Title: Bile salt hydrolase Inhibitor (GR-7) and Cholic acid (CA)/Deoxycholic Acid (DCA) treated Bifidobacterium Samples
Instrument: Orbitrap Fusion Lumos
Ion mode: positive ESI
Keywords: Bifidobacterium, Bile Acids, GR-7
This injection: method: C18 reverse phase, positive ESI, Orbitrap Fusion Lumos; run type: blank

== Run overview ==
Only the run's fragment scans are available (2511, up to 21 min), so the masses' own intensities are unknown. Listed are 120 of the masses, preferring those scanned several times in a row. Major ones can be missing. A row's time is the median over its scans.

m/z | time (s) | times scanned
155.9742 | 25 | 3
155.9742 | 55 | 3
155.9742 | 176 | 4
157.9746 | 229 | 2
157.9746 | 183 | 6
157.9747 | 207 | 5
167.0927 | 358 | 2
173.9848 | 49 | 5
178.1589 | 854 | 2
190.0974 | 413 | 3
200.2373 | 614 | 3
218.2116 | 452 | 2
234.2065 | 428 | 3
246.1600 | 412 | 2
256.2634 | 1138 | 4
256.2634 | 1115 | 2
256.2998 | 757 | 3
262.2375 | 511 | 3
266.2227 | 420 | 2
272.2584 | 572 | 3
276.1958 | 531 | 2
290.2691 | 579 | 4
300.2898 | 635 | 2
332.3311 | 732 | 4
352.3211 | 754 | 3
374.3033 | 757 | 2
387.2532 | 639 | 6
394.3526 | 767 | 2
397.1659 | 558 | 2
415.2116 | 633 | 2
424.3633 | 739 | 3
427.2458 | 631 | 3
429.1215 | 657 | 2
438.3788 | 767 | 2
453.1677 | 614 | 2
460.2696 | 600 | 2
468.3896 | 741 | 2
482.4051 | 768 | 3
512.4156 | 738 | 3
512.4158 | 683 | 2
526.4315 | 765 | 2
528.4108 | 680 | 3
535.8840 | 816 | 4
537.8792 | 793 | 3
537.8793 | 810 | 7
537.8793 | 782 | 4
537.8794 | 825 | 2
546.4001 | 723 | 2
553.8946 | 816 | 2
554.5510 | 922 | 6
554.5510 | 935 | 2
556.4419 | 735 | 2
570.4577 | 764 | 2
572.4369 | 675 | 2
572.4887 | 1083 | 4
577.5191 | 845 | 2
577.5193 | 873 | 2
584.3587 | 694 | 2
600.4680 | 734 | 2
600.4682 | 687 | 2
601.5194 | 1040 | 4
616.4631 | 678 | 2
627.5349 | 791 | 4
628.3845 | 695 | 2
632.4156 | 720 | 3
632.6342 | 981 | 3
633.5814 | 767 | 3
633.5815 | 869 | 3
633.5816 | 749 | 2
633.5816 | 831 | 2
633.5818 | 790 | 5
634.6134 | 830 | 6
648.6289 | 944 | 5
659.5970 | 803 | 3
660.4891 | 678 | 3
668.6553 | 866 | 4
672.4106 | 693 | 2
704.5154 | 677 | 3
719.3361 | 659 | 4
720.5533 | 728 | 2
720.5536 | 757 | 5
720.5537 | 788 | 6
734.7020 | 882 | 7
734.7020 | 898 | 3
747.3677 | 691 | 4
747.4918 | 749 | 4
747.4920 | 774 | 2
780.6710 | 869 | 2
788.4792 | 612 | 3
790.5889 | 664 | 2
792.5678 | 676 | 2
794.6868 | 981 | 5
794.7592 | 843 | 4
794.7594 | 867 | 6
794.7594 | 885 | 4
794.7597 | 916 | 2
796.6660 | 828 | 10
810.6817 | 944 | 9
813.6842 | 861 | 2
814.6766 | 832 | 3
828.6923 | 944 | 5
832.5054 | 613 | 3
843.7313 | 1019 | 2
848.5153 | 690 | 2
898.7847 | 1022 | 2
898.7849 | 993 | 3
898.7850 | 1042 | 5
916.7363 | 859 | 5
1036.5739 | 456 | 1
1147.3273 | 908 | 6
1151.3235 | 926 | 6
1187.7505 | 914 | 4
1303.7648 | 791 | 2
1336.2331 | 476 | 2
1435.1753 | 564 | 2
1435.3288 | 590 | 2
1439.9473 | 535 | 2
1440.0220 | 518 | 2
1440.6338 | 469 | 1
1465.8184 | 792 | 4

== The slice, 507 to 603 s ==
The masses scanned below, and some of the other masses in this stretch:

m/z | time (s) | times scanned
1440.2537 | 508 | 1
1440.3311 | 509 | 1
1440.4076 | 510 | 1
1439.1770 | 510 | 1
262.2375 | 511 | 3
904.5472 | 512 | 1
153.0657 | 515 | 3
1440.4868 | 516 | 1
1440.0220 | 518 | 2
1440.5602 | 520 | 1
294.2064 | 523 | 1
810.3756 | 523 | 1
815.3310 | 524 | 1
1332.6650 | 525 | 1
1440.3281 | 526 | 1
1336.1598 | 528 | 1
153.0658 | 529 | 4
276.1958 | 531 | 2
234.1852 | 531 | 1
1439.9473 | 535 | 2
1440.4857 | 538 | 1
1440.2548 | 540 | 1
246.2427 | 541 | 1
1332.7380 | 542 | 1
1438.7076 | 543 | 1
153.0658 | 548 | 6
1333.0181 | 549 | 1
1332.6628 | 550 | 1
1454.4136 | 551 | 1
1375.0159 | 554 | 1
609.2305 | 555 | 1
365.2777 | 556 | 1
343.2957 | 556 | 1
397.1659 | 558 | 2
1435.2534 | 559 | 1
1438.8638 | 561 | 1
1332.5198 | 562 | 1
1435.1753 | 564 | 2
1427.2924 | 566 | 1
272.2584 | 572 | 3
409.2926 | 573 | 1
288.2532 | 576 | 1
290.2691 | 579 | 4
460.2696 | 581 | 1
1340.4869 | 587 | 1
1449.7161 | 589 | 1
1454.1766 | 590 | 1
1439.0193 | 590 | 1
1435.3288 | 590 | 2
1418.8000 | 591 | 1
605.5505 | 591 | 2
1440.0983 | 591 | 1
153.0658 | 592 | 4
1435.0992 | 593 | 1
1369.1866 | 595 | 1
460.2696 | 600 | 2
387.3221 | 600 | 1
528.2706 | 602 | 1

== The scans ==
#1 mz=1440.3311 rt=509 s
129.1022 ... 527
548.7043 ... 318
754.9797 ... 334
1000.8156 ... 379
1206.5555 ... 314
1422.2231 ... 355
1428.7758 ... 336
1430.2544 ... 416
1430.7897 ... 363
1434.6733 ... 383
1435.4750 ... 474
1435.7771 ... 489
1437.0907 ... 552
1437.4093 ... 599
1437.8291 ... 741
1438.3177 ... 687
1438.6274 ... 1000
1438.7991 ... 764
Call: Fragments with one fitting formula: 129.1022 C6H13N2O+. Formula: undetermined. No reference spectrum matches.

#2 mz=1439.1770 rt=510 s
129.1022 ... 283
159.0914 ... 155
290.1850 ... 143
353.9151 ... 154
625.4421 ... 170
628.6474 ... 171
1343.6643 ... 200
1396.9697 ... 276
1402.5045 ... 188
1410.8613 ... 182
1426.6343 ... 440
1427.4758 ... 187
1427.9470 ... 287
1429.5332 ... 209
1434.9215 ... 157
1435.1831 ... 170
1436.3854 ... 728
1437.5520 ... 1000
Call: Fragments with one fitting formula: 159.0914 C10H11N2+, 129.1022 C6H13N2O+. Formula: undetermined. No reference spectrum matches.

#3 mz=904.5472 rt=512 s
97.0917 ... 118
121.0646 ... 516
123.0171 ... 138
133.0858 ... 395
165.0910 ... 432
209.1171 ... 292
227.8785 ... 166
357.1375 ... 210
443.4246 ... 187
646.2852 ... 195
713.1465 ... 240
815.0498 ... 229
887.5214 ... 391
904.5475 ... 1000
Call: Precursor loses NH3 to 887.5214. Fragments with one fitting formula: 165.0910 C10H13O2+, 133.0858 C6H13O3+, 121.0646 C8H9O+. Formula: undetermined. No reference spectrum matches.

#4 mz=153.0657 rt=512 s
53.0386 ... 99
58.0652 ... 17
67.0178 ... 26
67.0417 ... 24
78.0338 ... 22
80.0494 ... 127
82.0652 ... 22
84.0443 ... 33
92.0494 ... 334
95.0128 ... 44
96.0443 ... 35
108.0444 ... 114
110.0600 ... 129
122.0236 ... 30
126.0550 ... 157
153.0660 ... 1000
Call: [M+H]+ of C7H8N2O2, probably N1-Methyl-4-pyridone-3-carboxamide, Cn1ccc(=O)c(C(N)=O)c1. Confidence 0.77. Likely class: Pyridines and derivatives.
Candidates for C7H8N2O2 [M+H]+, with the chance of each:
N1-Methyl-4-pyridone-3-carboxamide, Cn1ccc(=O)c(C(N)=O)c1: 0.77
N1-Methyl-2-pyridone-5-carboxamide, Cn1cc(C(N)=O)ccc1=O: 0.19
not listed: 0.04
Fragment ions:
153.0660: precursor
126.0550: C6H8NO2+ loss of HCN
122.0236: C6H4NO2+ loss of CH5N
110.0600: C6H8NO+ loss of HNCO
108.0444: C6H6NO+ loss of CH3NO
96.0443: C5H6NO+ loss of C2H3NO
95.0128: C5H3O2+ loss of C2H6N2
92.0494: C6H6N+ loss of CH3NO2
84.0443: C4H6NO+ loss of C3H3NO
82.0652: C5H8N+ loss of C2HNO2
80.0494: C5H6N+ loss of C2H3NO2
78.0338: C5H4N+ loss of C2H5NO2
67.0178: C4H3O+ loss of C3H6N2O
53.0386: C4H5+

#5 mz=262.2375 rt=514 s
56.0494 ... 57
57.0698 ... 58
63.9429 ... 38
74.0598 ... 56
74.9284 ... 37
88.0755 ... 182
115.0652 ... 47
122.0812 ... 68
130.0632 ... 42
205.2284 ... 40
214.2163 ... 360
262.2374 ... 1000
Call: [M+H]+ of C14H31NO3; a weak lead is N,N-bis(2-hydroxyethyl)decan-1-amine oxide, CCCCCCCCCC[N+]([O-])(CCO)CCO or something close to it. Confidence 0.62.
Fragment ions:
262.2374: precursor
214.2163: C13H28NO+ loss of CH4O2
122.0812: C4H12NO3+
88.0755: C4H10NO+
74.0598: C3H8NO+
57.0698: C4H9+
56.0494: C3H6N+

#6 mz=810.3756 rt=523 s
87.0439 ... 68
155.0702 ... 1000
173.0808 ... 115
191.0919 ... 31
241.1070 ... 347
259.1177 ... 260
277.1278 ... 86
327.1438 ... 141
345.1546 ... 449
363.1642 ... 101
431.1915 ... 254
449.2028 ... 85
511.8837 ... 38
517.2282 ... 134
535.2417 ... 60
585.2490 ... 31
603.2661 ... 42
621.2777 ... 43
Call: [M+NH4]+ of C36H56O19, probably CC(O)CC(=O)OC(C)CC(=O)OC(C)CC(=O)OC(C)CC(=O)OC(C)CC(=O)OC(C)CC(=O)OC(C)CC(=O)OC(C)CC(=O)OC(C)CC(=O)O. Confidence 0.74. Likely class: Carboxylic acids and derivatives.
Candidates for C36H56O19 [M+NH4]+, with the chance of each:
CC(O)CC(=O)OC(C)CC(=O)OC(C)CC(=O)OC(C)CC(=O)OC(C)CC(=O)OC(C)CC(=O)OC(C)CC(=O)OC(C)CC(=O)OC(C)CC(=O)O: 0.74
not listed: 0.26
Fragment ions:
517.2282: C24H37O12+
431.1915: C20H31O10+
363.1642: C16H27O9+
345.1546: C16H25O8+
327.1438: C16H23O7+
277.1278: C12H21O7+
259.1177: C12H19O6+
241.1070: C12H17O5+
173.0808: C8H13O4+
155.0702: C8H11O3+
87.0439: C4H7O2+

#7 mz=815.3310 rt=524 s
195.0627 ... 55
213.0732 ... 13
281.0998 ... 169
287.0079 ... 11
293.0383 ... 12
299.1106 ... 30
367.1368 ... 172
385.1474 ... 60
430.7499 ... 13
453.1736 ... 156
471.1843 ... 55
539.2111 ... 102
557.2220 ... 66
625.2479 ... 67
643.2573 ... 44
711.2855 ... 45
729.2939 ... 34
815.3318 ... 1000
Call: Appears at about the same time as scan 6, and together they fit one molecule, C36H56O19, as [M+NH4]+ there and [M+Na]+ here. [M+Na]+ of C36H56O19, probably CC(O)CC(=O)OC(C)CC(=O)OC(C)CC(=O)OC(C)CC(=O)OC(C)CC(=O)OC(C)CC(=O)OC(C)CC(=O)OC(C)CC(=O)OC(C)CC(=O)O. Confidence 0.79. Likely class: Carboxylic acids and derivatives.
Candidates for C36H56O19 [M+Na]+, with the chance of each:
CC(O)CC(=O)OC(C)CC(=O)OC(C)CC(=O)OC(C)CC(=O)OC(C)CC(=O)OC(C)CC(=O)OC(C)CC(=O)OC(C)CC(=O)OC(C)CC(=O)O: 0.79
not listed: 0.21
Fragment ions:
815.3318: precursor
711.2855: C34H47O16+
625.2479: C30H41O14+
557.2220: C26H37O13+
539.2111: C26H35O12+
453.1736: C20H30NaO10+
385.1474: C16H26NaO9+
367.1368: C16H24NaO8+
299.1106: C12H20NaO7+
281.0998: C12H18NaO6+
213.0732: C8H14NaO5+
195.0627: C8H12NaO4+

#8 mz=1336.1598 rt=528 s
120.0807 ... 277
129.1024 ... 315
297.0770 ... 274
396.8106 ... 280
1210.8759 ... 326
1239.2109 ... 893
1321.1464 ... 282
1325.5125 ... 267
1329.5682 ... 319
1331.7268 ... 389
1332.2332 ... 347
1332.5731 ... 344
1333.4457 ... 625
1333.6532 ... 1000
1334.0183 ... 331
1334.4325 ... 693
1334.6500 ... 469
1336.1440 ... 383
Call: Fragments with one fitting formula: 129.1024 C6H13N2O+, 120.0807 C8H10N+. Formula: undetermined. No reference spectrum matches.

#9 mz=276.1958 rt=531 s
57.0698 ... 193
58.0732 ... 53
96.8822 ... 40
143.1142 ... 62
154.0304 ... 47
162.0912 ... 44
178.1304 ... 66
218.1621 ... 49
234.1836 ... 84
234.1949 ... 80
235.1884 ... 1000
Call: Ion formula probably C17H26NO2+. Some main peaks are unassigned, so the spectrum may be mixed.

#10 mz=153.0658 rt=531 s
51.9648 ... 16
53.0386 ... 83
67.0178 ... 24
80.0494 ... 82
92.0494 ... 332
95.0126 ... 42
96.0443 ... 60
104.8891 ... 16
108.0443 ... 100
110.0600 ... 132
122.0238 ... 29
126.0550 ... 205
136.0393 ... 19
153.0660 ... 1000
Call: [M+H]+ of C7H8N2O2, probably N1-Methyl-4-pyridone-3-carboxamide, Cn1ccc(=O)c(C(N)=O)c1. Confidence 0.77. Likely class: Pyridines and derivatives.
Candidates for C7H8N2O2 [M+H]+, with the chance of each:
N1-Methyl-4-pyridone-3-carboxamide, Cn1ccc(=O)c(C(N)=O)c1: 0.77
N1-Methyl-2-pyridone-5-carboxamide, Cn1cc(C(N)=O)ccc1=O: 0.19
not listed: 0.04
Fragment ions:
153.0660: precursor
136.0393: C7H6NO2+ loss of NH3
126.0550: C6H8NO2+ loss of HCN
122.0238: C6H4NO2+ loss of CH5N
110.0600: C6H8NO+ loss of HNCO
108.0443: C6H6NO+ loss of CH3NO
96.0443: C5H6NO+ loss of C2H3NO
95.0126: C5H3O2+ loss of C2H6N2
92.0494: C6H6N+ loss of CH3NO2
80.0494: C5H6N+ loss of C2H3NO2
67.0178: C4H3O+ loss of C3H6N2O
53.0386: C4H5+

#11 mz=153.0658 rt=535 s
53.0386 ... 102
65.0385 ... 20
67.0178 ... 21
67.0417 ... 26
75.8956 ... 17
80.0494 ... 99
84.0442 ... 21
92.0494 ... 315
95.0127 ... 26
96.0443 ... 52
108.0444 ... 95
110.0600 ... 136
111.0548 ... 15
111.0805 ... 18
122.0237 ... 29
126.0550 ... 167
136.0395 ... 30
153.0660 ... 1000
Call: [M+H]+ of C7H8N2O2, probably N1-Methyl-4-pyridone-3-carboxamide, Cn1ccc(=O)c(C(N)=O)c1. Confidence 0.76. Likely class: Pyridines and derivatives.
Candidates for C7H8N2O2 [M+H]+, with the chance of each:
N1-Methyl-4-pyridone-3-carboxamide, Cn1ccc(=O)c(C(N)=O)c1: 0.76
N1-Methyl-2-pyridone-5-carboxamide, Cn1cc(C(N)=O)ccc1=O: 0.19
not listed: 0.05
Fragment ions:
153.0660: precursor
136.0395: C7H6NO2+ loss of NH3
126.0550: C6H8NO2+ loss of HCN
122.0237: C6H4NO2+ loss of CH5N
111.0548: C5H7N2O+ loss of C2H2O
110.0600: C6H8NO+ loss of HNCO
108.0444: C6H6NO+ loss of CH3NO
96.0443: C5H6NO+ loss of C2H3NO
95.0127: C5H3O2+ loss of C2H6N2
92.0494: C6H6N+ loss of CH3NO2
84.0442: C4H6NO+ loss of C3H3NO
80.0494: C5H6N+ loss of C2H3NO2
67.0178: C4H3O+ loss of C3H6N2O
65.0385: C5H5+ loss of C2H4N2O2
53.0386: C4H5+

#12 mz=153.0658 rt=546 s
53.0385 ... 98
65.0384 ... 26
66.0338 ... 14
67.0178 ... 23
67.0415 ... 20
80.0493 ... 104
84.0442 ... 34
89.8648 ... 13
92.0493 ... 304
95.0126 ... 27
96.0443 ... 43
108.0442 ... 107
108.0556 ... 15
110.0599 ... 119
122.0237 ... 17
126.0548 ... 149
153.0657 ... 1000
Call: [M+H]+ of C7H8N2O2, probably N1-Methyl-4-pyridone-3-carboxamide, Cn1ccc(=O)c(C(N)=O)c1. Confidence 0.77. Likely class: Pyridines and derivatives.
Candidates for C7H8N2O2 [M+H]+, with the chance of each:
N1-Methyl-4-pyridone-3-carboxamide, Cn1ccc(=O)c(C(N)=O)c1: 0.77
N1-Methyl-2-pyridone-5-carboxamide, Cn1cc(C(N)=O)ccc1=O: 0.19
not listed: 0.04
Fragment ions:
153.0657: precursor
126.0548: C6H8NO2+ loss of HCN
122.0237: C6H4NO2+ loss of CH5N
110.0599: C6H8NO+ loss of HNCO
108.0442: C6H6NO+ loss of CH3NO
96.0443: C5H6NO+ loss of C2H3NO
95.0126: C5H3O2+ loss of C2H6N2
92.0493: C6H6N+ loss of CH3NO2
84.0442: C4H6NO+ loss of C3H3NO
80.0493: C5H6N+ loss of C2H3NO2
67.0178: C4H3O+ loss of C3H6N2O
66.0338: C4H4N+ loss of C3H5NO2
65.0384: C5H5+ loss of C2H4N2O2
53.0385: C4H5+

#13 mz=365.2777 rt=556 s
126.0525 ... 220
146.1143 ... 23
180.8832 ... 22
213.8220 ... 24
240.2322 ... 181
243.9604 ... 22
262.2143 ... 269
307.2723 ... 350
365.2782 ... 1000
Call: Lauramidopropyl betaine, CCCCCCCCCCCC(=O)NCCC[N+](C)(C)CC(=O)[O-] or a close isomer (C19H38N2O3, [M+Na]+). Confidence 0.94. Likely class: Carboxylic acids and derivatives.
Fragment ions:
365.2782: precursor
307.2723: C17H36N2NaO+ loss of C2H2O2
262.2143: C15H29NNaO+
240.2322: C15H30NO+
126.0525: C4H9NNaO2+

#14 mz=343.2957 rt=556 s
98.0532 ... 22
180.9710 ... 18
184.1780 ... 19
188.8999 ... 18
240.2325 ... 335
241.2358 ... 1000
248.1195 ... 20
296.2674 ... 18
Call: Comes out with scan 13, and the two masses fit one molecule, C19H38N2O3, as [M+Na]+ there and [M+H]+ here. The ion is then C19H39N2O3+.

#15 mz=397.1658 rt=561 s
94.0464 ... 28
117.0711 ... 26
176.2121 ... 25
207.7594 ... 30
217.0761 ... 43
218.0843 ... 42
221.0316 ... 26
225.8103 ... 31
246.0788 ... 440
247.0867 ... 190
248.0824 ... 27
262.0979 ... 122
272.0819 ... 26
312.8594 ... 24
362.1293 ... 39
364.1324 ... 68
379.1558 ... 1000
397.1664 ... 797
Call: C24H21N4O2+; most likely C24H20N4O2 as [M+H]+. No structure assigned. Confidence 0.90.
Fragment ions:
397.1664: precursor
379.1558: C24H19N4O+ loss of H2O
262.0979: C16H12N3O+
247.0867: C16H11N2O+
246.0788: C16H10N2O+•
217.0761: C15H9N2+

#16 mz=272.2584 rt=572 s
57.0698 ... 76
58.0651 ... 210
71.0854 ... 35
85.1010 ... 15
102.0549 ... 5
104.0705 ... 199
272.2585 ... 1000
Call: Likely 2-(Dodecyldimethylammonio)acetate, CCCCCCCCCCCC[N+](C)(C)CC(=O)[O-] or a close isomer (C16H33NO2, [M+H]+). Confidence 0.82. Likely class: Carboxylic acids and derivatives.
Fragment ions:
272.2585: precursor
104.0705: C4H10NO2+
85.1010: C6H13+
71.0854: C5H11+
58.0651: C3H8N+
57.0698: C4H9+

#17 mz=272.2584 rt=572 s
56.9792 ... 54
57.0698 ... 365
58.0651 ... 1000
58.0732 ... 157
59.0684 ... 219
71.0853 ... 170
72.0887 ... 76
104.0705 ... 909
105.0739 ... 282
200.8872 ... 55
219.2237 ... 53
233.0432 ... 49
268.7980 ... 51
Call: Likely 2-(Dodecyldimethylammonio)acetate, CCCCCCCCCCCC[N+](C)(C)CC(=O)[O-] or a close isomer (C16H33NO2, [M+H]+). Confidence 0.80. Likely class: Carboxylic acids and derivatives.
Fragment ions:
104.0705: C4H10NO2+
71.0853: C5H11+
58.0651: C3H8N+
57.0698: C4H9+

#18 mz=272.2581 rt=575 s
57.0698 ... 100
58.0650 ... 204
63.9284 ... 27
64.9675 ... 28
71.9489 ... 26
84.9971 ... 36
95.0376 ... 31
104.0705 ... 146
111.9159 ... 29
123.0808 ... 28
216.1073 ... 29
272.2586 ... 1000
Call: [M+H]+ of C16H33NO2; a weak lead is 2-(Dodecyldimethylammonio)acetate, CCCCCCCCCCCC[N+](C)(C)CC(=O)[O-] or something close to it. Confidence 0.63. Likely class: Carboxylic acids and derivatives.
Fragment ions:
272.2586: precursor
123.0808: C8H11O+
104.0705: C4H10NO2+
58.0650: C3H8N+
57.0698: C4H9+

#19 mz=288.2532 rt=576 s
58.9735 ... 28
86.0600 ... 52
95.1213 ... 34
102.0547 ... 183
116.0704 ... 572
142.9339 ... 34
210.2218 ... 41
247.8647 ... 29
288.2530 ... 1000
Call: Likely 2-(dodecylamino)-3-hydroxybutanoic acid, CCCCCCCCCCCCNC(C(=O)O)C(C)O or a close isomer (C16H33NO3, [M+H]+). Confidence 0.77.
Candidates for C16H33NO3 [M+H]+, with the chance of each:
2-(dodecylamino)-3-hydroxybutanoic acid, CCCCCCCCCCCCNC(C(=O)O)C(C)O: 0.34
3-[2-hydroxydodecyl(methyl)amino]propanoic acid, CCCCCCCCCCC(O)CN(C)CCC(=O)O: 0.06
not listed: 0.60
Fragment ions:
288.2530: precursor
210.2218: C14H28N+ loss of C2H6O3
116.0704: C5H10NO2+
102.0547: C4H8NO2+
86.0600: C4H8NO+

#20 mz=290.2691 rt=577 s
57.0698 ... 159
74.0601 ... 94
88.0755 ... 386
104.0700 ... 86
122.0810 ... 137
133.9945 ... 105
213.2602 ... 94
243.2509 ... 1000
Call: Ion formula probably C16H36NO3+. Some main peaks are unassigned, so the spectrum may be mixed.

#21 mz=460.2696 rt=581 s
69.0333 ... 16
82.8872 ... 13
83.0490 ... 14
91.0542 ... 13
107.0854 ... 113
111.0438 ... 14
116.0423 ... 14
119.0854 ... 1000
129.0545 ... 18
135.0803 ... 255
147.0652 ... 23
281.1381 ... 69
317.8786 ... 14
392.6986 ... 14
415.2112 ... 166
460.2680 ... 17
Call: Precursor loses C2H7N to 415.2112. Tentative formulas, best first: C26H38NO6+ 0.84. Assuming C26H38NO6+: fragment formulas: 415.2112 C24H31O6+, 281.1381 C15H21O5+, 135.0803 C9H11O+, 119.0854 C9H11+, 107.0854 C8H11+. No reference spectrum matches.

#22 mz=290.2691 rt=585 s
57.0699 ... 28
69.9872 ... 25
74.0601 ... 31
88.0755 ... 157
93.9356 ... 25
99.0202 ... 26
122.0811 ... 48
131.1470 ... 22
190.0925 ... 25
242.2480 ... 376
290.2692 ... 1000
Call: C16H36NO3+; most likely C16H35NO3 as [M+H]+. No structure assigned. Confidence 0.84. Likely class: Organonitrogen compounds.
Candidates for C16H35NO3 [M+H]+, with the chance of each:
N,N-bis(2-hydroxyethyl)dodecan-1-amine oxide, CCCCCCCCCCCC[N+]([O-])(CCO)CCO: 0.49
not listed: 0.51
Fragment ions:
290.2692: precursor
242.2480: C15H32NO+ loss of CH4O2
122.0811: C4H12NO3+
88.0755: C4H10NO+
74.0601: C3H8NO+
57.0699: C4H9+

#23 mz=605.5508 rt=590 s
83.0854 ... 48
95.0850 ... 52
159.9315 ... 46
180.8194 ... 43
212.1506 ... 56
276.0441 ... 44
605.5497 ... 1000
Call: Ion formula probably C39H73O4+.

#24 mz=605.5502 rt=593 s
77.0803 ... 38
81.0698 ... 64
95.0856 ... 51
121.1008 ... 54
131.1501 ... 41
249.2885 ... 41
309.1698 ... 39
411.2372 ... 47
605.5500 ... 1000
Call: Ion formula probably C39H73O4+.

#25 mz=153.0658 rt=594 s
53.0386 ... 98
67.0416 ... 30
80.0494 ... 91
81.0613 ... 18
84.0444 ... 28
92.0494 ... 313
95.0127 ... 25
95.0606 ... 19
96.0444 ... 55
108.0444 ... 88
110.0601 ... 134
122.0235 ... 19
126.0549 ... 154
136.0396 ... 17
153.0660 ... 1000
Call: [M+H]+ of C7H8N2O2, probably N1-Methyl-4-pyridone-3-carboxamide, Cn1ccc(=O)c(C(N)=O)c1. Confidence 0.77. Likely class: Pyridines and derivatives.
Candidates for C7H8N2O2 [M+H]+, with the chance of each:
N1-Methyl-4-pyridone-3-carboxamide, Cn1ccc(=O)c(C(N)=O)c1: 0.77
N1-Methyl-2-pyridone-5-carboxamide, Cn1cc(C(N)=O)ccc1=O: 0.19
not listed: 0.04
Fragment ions:
153.0660: precursor
136.0396: C7H6NO2+ loss of NH3
126.0549: C6H8NO2+ loss of HCN
122.0235: C6H4NO2+ loss of CH5N
110.0601: C6H8NO+ loss of HNCO
108.0444: C6H6NO+ loss of CH3NO
96.0444: C5H6NO+ loss of C2H3NO
95.0606: C5H7N2+ loss of C2H2O2
95.0127: C5H3O2+ loss of C2H6N2
92.0494: C6H6N+ loss of CH3NO2
84.0444: C4H6NO+ loss of C3H3NO
80.0494: C5H6N+ loss of C2H3NO2
53.0386: C4H5+

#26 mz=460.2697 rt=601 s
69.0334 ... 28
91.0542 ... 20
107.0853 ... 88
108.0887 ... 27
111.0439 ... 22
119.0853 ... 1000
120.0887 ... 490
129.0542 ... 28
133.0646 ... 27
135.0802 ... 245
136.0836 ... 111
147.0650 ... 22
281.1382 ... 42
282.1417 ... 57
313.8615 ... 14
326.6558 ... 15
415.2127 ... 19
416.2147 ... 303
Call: Fragments with one fitting formula: 135.0802 C9H11O+, 119.0853 C9H11+, 107.0853 C8H11+. Formula: undetermined. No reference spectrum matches.

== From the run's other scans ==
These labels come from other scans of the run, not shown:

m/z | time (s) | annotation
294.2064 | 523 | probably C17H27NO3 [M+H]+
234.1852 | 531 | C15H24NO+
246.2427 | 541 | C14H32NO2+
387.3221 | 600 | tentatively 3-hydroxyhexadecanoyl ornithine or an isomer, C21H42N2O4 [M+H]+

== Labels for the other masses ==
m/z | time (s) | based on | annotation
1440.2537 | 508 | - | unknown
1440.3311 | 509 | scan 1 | unknown
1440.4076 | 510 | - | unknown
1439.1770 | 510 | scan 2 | unknown
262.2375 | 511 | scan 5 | tentatively N,N-bis(2-hydroxyethyl)decan-1-amine oxide or an isomer, C14H31NO3 [M+H]+, usually a lab contaminant
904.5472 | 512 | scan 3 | unknown
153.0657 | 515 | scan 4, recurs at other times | likely N1-Methyl-4-pyridone-3-carboxamide, C7H8N2O2 [M+H]+ (perhaps background, or a peak's tail)
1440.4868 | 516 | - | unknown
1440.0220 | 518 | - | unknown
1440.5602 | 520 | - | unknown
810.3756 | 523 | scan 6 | likely CC(O)CC(=O)OC(C)CC(=O)OC(C)CC(=O)OC(C)CC(=O)OC(C)CC(=O)OC(C)CC(=O)OC(C)CC(=O)OC(C)CC(=O)OC(C)CC(=O)O, C36H56O19 [M+NH4]+, usually a lab contaminant
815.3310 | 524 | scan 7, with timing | probably [M+Na]+ of the molecule that gives 810.3756 (C36H56O19), usually a lab contaminant
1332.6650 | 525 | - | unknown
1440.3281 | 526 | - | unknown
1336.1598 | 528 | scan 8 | unknown
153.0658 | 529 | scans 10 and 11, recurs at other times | likely N1-Methyl-4-pyridone-3-carboxamide, C7H8N2O2 [M+H]+ (perhaps background, or a peak's tail)
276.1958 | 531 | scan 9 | tentatively C17H26NO2+ (the spectrum may be mixed)
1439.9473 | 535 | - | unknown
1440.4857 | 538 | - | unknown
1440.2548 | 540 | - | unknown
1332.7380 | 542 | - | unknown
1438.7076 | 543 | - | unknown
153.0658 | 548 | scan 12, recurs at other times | likely N1-Methyl-4-pyridone-3-carboxamide, C7H8N2O2 [M+H]+ (perhaps background, or a peak's tail)
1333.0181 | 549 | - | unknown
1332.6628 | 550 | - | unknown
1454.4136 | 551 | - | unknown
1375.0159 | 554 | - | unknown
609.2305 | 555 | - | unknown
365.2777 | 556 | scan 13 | Lauramidopropyl betaine or an isomer, C19H38N2O3 [M+Na]+, usually a lab contaminant
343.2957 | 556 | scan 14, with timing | probably [M+H]+ of the molecule that gives 365.2777 (Lauramidopropyl betaine or an isomer), usually a lab contaminant
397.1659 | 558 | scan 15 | probably C24H20N4O2 [M+H]+
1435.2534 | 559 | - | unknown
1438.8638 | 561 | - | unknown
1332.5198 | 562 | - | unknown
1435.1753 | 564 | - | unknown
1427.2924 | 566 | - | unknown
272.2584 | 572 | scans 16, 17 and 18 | likely 2-(Dodecyldimethylammonio)acetate or an isomer, C16H33NO2 [M+H]+, usually a lab contaminant
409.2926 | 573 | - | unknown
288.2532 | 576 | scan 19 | likely 2-(dodecylamino)-3-hydroxybutanoic acid or an isomer, C16H33NO3 [M+H]+
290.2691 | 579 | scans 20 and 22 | probably C16H35NO3 [M+H]+
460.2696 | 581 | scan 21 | unknown
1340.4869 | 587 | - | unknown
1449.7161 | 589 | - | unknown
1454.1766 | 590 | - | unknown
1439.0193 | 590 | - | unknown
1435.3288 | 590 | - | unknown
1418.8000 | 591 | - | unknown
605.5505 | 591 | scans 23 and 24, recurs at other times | tentatively C39H73O4+ (perhaps background, or a peak's tail)
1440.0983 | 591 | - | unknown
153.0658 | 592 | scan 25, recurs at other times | likely N1-Methyl-4-pyridone-3-carboxamide, C7H8N2O2 [M+H]+ (perhaps background, or a peak's tail)
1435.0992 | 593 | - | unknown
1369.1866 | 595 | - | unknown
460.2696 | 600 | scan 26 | unknown
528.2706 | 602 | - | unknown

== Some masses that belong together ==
- At 523 s, 2 masses probably come from one molecule, likely CC(O)CC(=O)OC(C)CC(=O)OC(C)CC(=O)OC(C)CC(=O)OC(C)CC(=O)OC(C)CC(=O)OC(C)CC(=O)OC(C)CC(=O)OC(C)CC(=O)O (C36H56O19), usually a lab contaminant: 810.3756 [M+NH4]+ and 815.3310 [M+Na]+.
- At 556 s, 2 masses probably come from one molecule, Lauramidopropyl betaine or an isomer (C19H38N2O3), usually a lab contaminant: 365.2777 [M+Na]+ and 343.2957 [M+H]+.